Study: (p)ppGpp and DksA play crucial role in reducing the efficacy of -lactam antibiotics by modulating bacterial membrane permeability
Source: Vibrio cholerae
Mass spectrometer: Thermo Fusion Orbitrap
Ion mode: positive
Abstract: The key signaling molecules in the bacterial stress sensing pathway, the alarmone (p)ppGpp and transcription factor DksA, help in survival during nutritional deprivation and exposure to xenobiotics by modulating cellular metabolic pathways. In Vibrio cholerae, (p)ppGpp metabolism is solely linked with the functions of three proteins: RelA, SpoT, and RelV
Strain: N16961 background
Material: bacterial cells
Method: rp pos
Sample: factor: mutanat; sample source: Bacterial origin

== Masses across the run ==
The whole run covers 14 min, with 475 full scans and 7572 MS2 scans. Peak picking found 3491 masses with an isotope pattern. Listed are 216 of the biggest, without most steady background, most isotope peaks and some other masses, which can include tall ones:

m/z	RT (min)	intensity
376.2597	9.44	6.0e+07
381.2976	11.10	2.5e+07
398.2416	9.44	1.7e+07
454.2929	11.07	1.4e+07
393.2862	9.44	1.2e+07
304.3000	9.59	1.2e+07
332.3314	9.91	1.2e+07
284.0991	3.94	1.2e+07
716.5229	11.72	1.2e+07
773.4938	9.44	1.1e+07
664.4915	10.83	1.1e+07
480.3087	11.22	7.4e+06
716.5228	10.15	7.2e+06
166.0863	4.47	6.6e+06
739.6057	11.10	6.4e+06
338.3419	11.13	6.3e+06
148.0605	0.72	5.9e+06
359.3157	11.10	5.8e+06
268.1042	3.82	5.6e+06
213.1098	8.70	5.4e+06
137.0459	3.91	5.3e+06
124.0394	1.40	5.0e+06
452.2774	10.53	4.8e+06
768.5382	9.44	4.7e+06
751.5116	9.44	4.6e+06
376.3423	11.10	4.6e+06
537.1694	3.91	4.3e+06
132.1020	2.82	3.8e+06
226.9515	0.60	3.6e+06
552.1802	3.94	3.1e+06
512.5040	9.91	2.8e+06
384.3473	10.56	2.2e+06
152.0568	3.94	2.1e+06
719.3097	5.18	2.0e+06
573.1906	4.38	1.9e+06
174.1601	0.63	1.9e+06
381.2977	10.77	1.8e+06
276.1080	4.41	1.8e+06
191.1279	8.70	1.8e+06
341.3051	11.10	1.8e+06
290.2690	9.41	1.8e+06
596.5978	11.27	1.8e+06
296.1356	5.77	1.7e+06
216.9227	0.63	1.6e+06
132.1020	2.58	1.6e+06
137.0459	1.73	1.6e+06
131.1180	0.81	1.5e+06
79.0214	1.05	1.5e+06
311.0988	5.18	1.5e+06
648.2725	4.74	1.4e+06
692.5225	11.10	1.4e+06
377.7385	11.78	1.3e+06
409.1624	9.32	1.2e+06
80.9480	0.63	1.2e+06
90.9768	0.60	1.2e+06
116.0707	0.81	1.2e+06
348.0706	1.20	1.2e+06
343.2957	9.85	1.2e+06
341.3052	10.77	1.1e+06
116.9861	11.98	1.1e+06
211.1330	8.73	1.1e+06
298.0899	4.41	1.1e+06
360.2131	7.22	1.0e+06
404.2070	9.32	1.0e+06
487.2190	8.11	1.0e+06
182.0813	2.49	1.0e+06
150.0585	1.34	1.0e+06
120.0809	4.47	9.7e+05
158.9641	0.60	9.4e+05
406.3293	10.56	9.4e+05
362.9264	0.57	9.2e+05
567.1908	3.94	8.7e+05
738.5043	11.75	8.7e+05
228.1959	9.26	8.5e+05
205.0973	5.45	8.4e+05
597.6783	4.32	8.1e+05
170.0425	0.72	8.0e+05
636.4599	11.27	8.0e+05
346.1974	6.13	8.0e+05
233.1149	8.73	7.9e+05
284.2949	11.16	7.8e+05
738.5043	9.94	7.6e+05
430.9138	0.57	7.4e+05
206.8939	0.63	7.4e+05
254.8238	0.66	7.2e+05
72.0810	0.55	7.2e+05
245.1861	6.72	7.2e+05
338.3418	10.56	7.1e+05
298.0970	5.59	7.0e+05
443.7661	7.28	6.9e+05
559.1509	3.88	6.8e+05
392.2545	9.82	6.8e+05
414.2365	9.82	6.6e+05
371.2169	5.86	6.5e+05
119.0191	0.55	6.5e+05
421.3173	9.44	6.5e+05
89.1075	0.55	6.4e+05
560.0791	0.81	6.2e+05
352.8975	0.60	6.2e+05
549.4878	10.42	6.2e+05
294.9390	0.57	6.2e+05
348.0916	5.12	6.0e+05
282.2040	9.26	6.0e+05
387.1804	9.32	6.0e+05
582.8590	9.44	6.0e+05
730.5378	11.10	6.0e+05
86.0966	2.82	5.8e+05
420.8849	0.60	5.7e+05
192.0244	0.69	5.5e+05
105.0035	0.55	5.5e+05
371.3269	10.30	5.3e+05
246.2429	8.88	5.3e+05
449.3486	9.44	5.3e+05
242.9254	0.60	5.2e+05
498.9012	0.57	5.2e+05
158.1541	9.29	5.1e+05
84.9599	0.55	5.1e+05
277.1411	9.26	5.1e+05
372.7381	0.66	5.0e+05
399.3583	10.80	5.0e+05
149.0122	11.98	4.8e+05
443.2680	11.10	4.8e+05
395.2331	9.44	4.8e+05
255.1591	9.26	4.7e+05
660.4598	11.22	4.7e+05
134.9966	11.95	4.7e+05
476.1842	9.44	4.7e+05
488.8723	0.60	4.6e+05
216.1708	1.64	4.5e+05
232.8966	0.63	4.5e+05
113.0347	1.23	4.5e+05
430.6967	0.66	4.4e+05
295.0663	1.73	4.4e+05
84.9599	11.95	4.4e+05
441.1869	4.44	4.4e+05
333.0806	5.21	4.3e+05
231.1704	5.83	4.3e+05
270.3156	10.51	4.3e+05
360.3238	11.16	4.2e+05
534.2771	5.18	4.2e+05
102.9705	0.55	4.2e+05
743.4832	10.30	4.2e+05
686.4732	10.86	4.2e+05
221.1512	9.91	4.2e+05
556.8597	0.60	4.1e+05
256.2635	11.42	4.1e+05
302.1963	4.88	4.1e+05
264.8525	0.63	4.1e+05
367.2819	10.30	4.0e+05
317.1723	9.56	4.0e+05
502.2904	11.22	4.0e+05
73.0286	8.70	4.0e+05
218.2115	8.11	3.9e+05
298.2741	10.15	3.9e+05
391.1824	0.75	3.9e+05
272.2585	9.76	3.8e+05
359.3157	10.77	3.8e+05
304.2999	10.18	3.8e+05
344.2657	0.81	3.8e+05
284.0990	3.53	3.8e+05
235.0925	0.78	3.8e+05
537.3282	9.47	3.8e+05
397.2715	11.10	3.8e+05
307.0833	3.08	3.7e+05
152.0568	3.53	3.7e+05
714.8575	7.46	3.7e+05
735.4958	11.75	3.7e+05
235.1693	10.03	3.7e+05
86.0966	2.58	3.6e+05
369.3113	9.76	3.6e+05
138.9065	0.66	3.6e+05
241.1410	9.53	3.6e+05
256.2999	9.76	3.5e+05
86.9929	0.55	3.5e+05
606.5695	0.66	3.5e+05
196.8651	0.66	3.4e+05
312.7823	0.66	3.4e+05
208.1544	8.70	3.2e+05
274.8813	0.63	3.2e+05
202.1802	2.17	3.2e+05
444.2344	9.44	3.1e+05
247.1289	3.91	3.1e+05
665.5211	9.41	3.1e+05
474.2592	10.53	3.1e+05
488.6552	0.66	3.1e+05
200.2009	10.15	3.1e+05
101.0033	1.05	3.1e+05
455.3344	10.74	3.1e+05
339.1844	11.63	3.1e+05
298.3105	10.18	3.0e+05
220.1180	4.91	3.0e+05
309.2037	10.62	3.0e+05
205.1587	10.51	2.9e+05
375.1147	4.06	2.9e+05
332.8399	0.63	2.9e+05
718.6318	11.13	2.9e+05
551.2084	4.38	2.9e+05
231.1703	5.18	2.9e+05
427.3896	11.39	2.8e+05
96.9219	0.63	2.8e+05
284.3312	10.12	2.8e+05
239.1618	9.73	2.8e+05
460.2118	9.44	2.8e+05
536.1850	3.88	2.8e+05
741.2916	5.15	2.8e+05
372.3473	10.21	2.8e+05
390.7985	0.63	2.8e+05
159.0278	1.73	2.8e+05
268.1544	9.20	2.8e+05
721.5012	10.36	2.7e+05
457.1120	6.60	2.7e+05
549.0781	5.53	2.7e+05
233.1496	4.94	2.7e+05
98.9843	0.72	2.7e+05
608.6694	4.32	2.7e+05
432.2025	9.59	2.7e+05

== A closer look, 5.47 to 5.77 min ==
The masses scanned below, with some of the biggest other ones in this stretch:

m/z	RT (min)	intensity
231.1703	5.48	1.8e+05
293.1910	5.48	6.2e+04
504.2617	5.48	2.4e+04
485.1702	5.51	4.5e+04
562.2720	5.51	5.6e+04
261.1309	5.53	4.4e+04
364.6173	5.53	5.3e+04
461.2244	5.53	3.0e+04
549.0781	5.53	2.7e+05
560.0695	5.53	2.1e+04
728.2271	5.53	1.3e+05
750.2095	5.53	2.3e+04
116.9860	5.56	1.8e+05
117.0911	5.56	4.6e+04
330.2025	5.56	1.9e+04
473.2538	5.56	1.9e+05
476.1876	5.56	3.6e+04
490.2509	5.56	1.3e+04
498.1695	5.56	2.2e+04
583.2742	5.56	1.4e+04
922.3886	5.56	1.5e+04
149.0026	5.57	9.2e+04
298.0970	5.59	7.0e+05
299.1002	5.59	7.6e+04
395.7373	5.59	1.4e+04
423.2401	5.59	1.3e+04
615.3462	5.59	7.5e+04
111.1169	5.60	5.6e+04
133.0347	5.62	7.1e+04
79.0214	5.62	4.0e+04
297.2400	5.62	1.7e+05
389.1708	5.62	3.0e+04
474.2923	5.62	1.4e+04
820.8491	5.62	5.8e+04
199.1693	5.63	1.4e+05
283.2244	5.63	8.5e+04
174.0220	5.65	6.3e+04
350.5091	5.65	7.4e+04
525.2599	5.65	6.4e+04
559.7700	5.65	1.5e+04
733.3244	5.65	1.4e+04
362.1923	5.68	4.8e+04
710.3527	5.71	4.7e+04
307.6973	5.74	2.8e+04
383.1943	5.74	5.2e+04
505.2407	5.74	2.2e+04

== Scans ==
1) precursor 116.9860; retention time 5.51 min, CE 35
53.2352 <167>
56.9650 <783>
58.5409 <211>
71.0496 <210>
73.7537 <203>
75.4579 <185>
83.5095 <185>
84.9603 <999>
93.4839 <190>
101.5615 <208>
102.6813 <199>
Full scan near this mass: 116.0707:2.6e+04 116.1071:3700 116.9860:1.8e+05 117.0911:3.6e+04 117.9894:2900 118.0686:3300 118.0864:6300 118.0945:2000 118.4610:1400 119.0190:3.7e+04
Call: Likely inorganic or metal-containing ion.

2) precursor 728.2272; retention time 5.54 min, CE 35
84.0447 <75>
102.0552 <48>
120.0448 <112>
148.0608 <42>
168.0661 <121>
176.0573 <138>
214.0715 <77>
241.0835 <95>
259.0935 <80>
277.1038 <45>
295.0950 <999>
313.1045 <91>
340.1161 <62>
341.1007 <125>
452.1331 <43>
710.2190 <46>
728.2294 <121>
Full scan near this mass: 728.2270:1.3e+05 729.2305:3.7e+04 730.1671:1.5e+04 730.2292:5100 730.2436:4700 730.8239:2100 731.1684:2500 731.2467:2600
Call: Ion C30H34N9O13+, likely [M+H]+ of C30H33N9O13; structure open. Likely class: Carboxylic acids and derivatives.
Ranked candidates for C30H33N9O13 [M+H]+: Nc1nc2ncc(CN(C=O)c3ccc(C(=O)NC(CCC(=O)NC(CCC(=O)NC(CCC(=O)O)C(=O)O)C(=O)O)C(=O)O)cc3)nc2c(=O)[nH]1 15%; none of these 85%
Peak assignments: 84.0447 C4H6NO+; 102.0552 C4H8NO2+; 120.0448 C7H6NO+; 148.0608 C5H10NO4+; 168.0661 C8H10NO3+; 176.0573 C7H6N5O+; 214.0715 C9H12NO5+; 259.0935 C10H15N2O6+; 277.1038 C10H17N2O7+; 295.0950 C14H11N6O2+; 313.1045 C13H17N2O7+; 710.2190 C30H32N9O12+ loss of H2O; 728.2294 precursor

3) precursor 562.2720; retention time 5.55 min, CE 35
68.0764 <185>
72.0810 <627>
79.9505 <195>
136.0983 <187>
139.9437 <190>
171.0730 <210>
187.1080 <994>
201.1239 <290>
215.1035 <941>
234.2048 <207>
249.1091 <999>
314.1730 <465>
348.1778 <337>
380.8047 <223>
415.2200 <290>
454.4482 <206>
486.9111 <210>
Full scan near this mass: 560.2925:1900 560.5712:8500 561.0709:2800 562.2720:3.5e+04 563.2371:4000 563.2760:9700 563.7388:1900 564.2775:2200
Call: Tentative composition C23H40N5O11+.
Ranked candidates for C23H39N5O11 [M+H]+: CC(C)C(NC(=O)C(N)CC(=O)O)C(=O)NC(C(=O)NC(C(=O)NC(CCC(=O)O)C(=O)O)C(C)O)C(C)C (in silico) 7%; CC(C)C(N)C(=O)NC(CCC(=O)O)C(=O)NC(C(=O)NC(CC(=O)O)C(=O)NC(C(=O)O)C(C)C)C(C)O 4%; none of these 89%
Peak assignments: 72.0810 C4H10N+; 136.0983 C5H14NO3+; 187.1080 C8H15N2O3+; 201.1239 C9H17N2O3+; 215.1035 C9H15N2O4+; 249.1091 C9H17N2O6+; 314.1730 C14H24N3O5+; 348.1778 C14H26N3O7+

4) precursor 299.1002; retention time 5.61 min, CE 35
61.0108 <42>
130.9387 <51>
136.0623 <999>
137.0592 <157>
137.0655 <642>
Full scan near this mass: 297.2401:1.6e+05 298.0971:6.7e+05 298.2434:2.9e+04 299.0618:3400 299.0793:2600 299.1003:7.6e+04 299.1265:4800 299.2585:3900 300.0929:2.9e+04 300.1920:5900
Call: Ion C11H16N5O3S+, likely [M+H]+ of C11H15N5O3S; structure open. The selected precursor is its M+1 isotope peak.

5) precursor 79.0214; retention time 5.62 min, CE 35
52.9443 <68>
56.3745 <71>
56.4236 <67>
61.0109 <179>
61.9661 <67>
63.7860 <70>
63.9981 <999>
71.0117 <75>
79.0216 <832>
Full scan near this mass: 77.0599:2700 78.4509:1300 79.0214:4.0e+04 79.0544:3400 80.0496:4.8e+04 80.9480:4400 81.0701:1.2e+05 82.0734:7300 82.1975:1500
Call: Likely Dimethyl sulfoxide, C[S+](C)[O-] or a close isomer (C2H6OS, [M+H]+).
Ranked candidates for C2H6OS [M+H]+: Dimethyl sulfoxide, C[S+](C)[O-] 47%; 2-Mercaptoethanol, OCCS 13%; none of these 40%
Peak assignments: 61.0109 C2H5S+ loss of H2O; 79.0216 precursor

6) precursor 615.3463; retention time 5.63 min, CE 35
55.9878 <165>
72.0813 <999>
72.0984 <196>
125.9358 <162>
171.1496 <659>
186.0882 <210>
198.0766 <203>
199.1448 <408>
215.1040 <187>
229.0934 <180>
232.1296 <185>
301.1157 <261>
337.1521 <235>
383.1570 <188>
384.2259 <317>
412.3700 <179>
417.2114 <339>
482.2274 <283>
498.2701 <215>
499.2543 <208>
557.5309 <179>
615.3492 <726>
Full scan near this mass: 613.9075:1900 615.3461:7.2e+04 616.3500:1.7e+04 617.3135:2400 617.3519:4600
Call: Low-mass fragments fit 171.1496 C9H19N2O+, 72.0813 C4H10N+.

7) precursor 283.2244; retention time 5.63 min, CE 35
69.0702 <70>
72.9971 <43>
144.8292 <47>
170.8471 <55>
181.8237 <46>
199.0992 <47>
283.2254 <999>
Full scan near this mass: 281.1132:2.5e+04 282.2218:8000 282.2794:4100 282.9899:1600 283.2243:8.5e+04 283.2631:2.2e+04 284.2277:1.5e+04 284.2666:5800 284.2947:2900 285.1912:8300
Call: The ion is C15H32NaO3+. This ion alone may not settle the call.

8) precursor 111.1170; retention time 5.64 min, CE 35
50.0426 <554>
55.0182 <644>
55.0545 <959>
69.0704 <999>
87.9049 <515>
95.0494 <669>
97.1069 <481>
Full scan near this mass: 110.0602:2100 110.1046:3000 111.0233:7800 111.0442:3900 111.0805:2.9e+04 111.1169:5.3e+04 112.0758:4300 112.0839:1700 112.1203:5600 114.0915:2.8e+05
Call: The ion is C8H15+.

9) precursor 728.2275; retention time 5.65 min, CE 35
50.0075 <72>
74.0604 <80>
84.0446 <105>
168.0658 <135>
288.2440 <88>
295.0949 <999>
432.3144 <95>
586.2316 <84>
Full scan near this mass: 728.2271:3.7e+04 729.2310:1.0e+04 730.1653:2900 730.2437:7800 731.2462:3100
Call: Ion C30H34N9O13+, likely [M+H]+ of C30H33N9O13; structure open. Likely class: Carboxylic acids and derivatives. A better scan would help confirm this.
Ranked candidates for C30H33N9O13 [M+H]+: Nc1nc2ncc(CN(C=O)c3ccc(C(=O)NC(CCC(=O)NC(CCC(=O)NC(CCC(=O)O)C(=O)O)C(=O)O)C(=O)O)cc3)nc2c(=O)[nH]1 11%; none of these 89%
Peak assignments: 74.0604 C3H8NO+; 84.0446 C4H6NO+; 168.0658 C8H10NO3+; 295.0949 C14H11N6O2+

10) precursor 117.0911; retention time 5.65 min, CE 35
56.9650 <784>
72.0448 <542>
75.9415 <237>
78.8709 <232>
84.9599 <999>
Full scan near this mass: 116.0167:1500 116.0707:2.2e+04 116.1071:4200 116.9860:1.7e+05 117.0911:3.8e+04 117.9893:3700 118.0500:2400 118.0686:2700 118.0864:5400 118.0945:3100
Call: Ion C6H13O2+, likely [M+H]+ of C6H12O2; structure open. Some main peaks are unassigned, so the spectrum may be mixed. The spectrum may be mixed.

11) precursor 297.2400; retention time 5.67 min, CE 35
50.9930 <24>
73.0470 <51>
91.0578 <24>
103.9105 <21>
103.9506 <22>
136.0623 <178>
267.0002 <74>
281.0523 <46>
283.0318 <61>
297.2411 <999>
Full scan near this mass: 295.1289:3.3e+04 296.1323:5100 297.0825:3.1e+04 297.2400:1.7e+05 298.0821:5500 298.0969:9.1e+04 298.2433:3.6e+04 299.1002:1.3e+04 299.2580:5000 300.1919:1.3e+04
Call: The ion is C16H34NaO3+. This ion alone may not settle the call.

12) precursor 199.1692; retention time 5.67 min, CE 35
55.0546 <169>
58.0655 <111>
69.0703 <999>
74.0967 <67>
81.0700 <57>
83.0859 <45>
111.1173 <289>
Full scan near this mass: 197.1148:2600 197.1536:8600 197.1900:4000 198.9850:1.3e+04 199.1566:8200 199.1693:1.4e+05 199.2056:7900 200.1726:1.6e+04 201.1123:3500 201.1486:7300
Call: Ion C12H23O2+, likely [M+H]+ of C12H22O2; structure open.
Peak assignments: 55.0546 C4H7+ loss of C8H16O2; 69.0703 C5H9+ loss of C7H14O2; 81.0700 C6H9+ loss of C6H14O2; 83.0859 C6H11+ loss of C6H12O2; 111.1173 C8H15+ loss of C4H8O2

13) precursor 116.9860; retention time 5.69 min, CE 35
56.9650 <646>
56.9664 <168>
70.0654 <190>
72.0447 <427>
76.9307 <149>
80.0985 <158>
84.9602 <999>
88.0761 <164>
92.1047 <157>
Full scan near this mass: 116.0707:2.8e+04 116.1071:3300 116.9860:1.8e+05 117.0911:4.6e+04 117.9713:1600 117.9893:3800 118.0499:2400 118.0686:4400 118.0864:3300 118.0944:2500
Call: Likely inorganic or metal-containing ion. A better scan would help confirm this.

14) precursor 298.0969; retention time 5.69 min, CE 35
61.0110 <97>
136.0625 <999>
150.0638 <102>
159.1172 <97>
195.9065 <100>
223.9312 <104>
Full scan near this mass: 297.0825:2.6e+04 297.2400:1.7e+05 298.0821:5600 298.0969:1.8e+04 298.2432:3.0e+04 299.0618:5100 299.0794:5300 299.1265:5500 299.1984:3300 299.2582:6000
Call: Tentatively 5'-methylthioadenosine, CSCC1OC(n2cnc3c(N)ncnc32)C(O)C1O or a related isomer (C11H15N5O3S, [M+H]+). The spectrum may be mixed.
Ranked candidates for C11H15N5O3S [M+H]+: 5'-methylthioadenosine, CSCC1OC(n2cnc3c(N)ncnc32)C(O)C1O 30%; none of these 70%
Peak assignments: 61.0110 C2H5S+; 136.0625 C5H6N5+ loss of C6H10O3S

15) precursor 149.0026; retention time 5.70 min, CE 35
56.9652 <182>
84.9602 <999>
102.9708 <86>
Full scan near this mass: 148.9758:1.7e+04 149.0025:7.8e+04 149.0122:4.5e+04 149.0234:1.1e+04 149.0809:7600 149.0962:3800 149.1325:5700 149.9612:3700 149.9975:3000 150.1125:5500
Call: Reads as calcium adduct ion (CaC5H5N2O+). The spectrum may be mixed.

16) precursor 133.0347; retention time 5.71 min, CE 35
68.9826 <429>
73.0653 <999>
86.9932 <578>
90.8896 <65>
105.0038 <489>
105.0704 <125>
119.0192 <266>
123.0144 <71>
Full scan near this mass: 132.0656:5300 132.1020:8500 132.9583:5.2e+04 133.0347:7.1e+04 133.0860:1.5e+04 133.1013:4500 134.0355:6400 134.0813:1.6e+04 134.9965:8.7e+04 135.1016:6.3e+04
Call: Reads as magnesium adduct ion (MgC3H9O4+). The spectrum may be mixed.

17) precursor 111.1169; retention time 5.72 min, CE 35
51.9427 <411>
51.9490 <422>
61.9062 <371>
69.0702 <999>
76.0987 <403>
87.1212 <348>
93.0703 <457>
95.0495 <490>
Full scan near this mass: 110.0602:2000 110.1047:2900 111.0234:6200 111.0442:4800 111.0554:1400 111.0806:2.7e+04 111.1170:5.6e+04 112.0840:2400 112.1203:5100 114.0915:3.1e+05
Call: The ion is C8H15+. Some main peaks are unassigned, so the spectrum may be mixed.

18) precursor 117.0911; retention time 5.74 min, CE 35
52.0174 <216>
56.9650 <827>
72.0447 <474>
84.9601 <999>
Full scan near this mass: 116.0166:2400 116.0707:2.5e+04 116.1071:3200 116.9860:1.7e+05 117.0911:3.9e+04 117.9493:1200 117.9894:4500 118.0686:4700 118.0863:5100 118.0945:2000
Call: Ion C6H13O2+, likely [M+H]+ of C6H12O2; structure open. Some main peaks are unassigned, so the spectrum may be mixed. The spectrum may be mixed.

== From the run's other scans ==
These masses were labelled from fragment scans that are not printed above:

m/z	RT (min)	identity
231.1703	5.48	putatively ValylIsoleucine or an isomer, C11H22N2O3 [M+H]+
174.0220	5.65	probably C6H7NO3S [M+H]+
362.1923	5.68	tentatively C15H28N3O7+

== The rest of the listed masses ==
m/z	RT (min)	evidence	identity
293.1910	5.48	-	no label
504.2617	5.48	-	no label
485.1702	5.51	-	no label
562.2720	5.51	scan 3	tentatively C23H40N5O11+
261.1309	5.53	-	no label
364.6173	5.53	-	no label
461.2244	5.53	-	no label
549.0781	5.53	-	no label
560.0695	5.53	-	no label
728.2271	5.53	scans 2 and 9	probably C30H33N9O13 [M+H]+
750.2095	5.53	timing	probably [M+Na]+ of the molecule that gives 728.2271 (C30H33N9O13)
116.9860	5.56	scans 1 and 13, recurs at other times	probably an inorganic or metal-containing ion (perhaps background, or a peak's tail)
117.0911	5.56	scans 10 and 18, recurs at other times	probably C6H12O2 [M+H]+ (the spectrum may be mixed) (perhaps background, or a peak's tail)
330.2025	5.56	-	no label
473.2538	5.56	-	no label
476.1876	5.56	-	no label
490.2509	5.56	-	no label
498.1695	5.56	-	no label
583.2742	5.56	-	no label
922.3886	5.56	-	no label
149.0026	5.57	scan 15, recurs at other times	probably a calcium adduct ion (perhaps background, or a peak's tail)
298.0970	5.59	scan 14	tentatively 5'-methylthioadenosine or an isomer, C11H15N5O3S [M+H]+ (the spectrum may be mixed)
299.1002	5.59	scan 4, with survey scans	probably an isotope peak of 298.0970
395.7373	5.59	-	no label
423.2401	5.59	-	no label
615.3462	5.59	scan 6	no label
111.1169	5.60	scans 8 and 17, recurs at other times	probably C8H15+ (perhaps background, or a peak's tail)
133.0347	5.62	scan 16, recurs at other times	probably a magnesium adduct ion (perhaps background, or a peak's tail)
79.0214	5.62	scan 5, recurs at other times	likely Dimethyl sulfoxide or an isomer, C2H6OS [M+H]+, usually a lab contaminant (perhaps background, or a peak's tail)
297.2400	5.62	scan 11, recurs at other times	probably C16H34NaO3+ (perhaps background, or a peak's tail)
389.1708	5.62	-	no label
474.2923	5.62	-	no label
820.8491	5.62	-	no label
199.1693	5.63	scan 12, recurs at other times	probably C12H22O2 [M+H]+ (perhaps background, or a peak's tail)
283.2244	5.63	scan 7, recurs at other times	probably C15H32NaO3+ (perhaps background, or a peak's tail)
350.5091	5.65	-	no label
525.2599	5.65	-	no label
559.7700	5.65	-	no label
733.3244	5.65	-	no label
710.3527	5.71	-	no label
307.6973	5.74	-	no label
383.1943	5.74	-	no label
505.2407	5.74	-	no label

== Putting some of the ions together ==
- At 5.53 min, 2 masses probably come from one molecule, C30H33N9O13: 728.2271 [M+H]+ and 750.2095 [M+Na]+.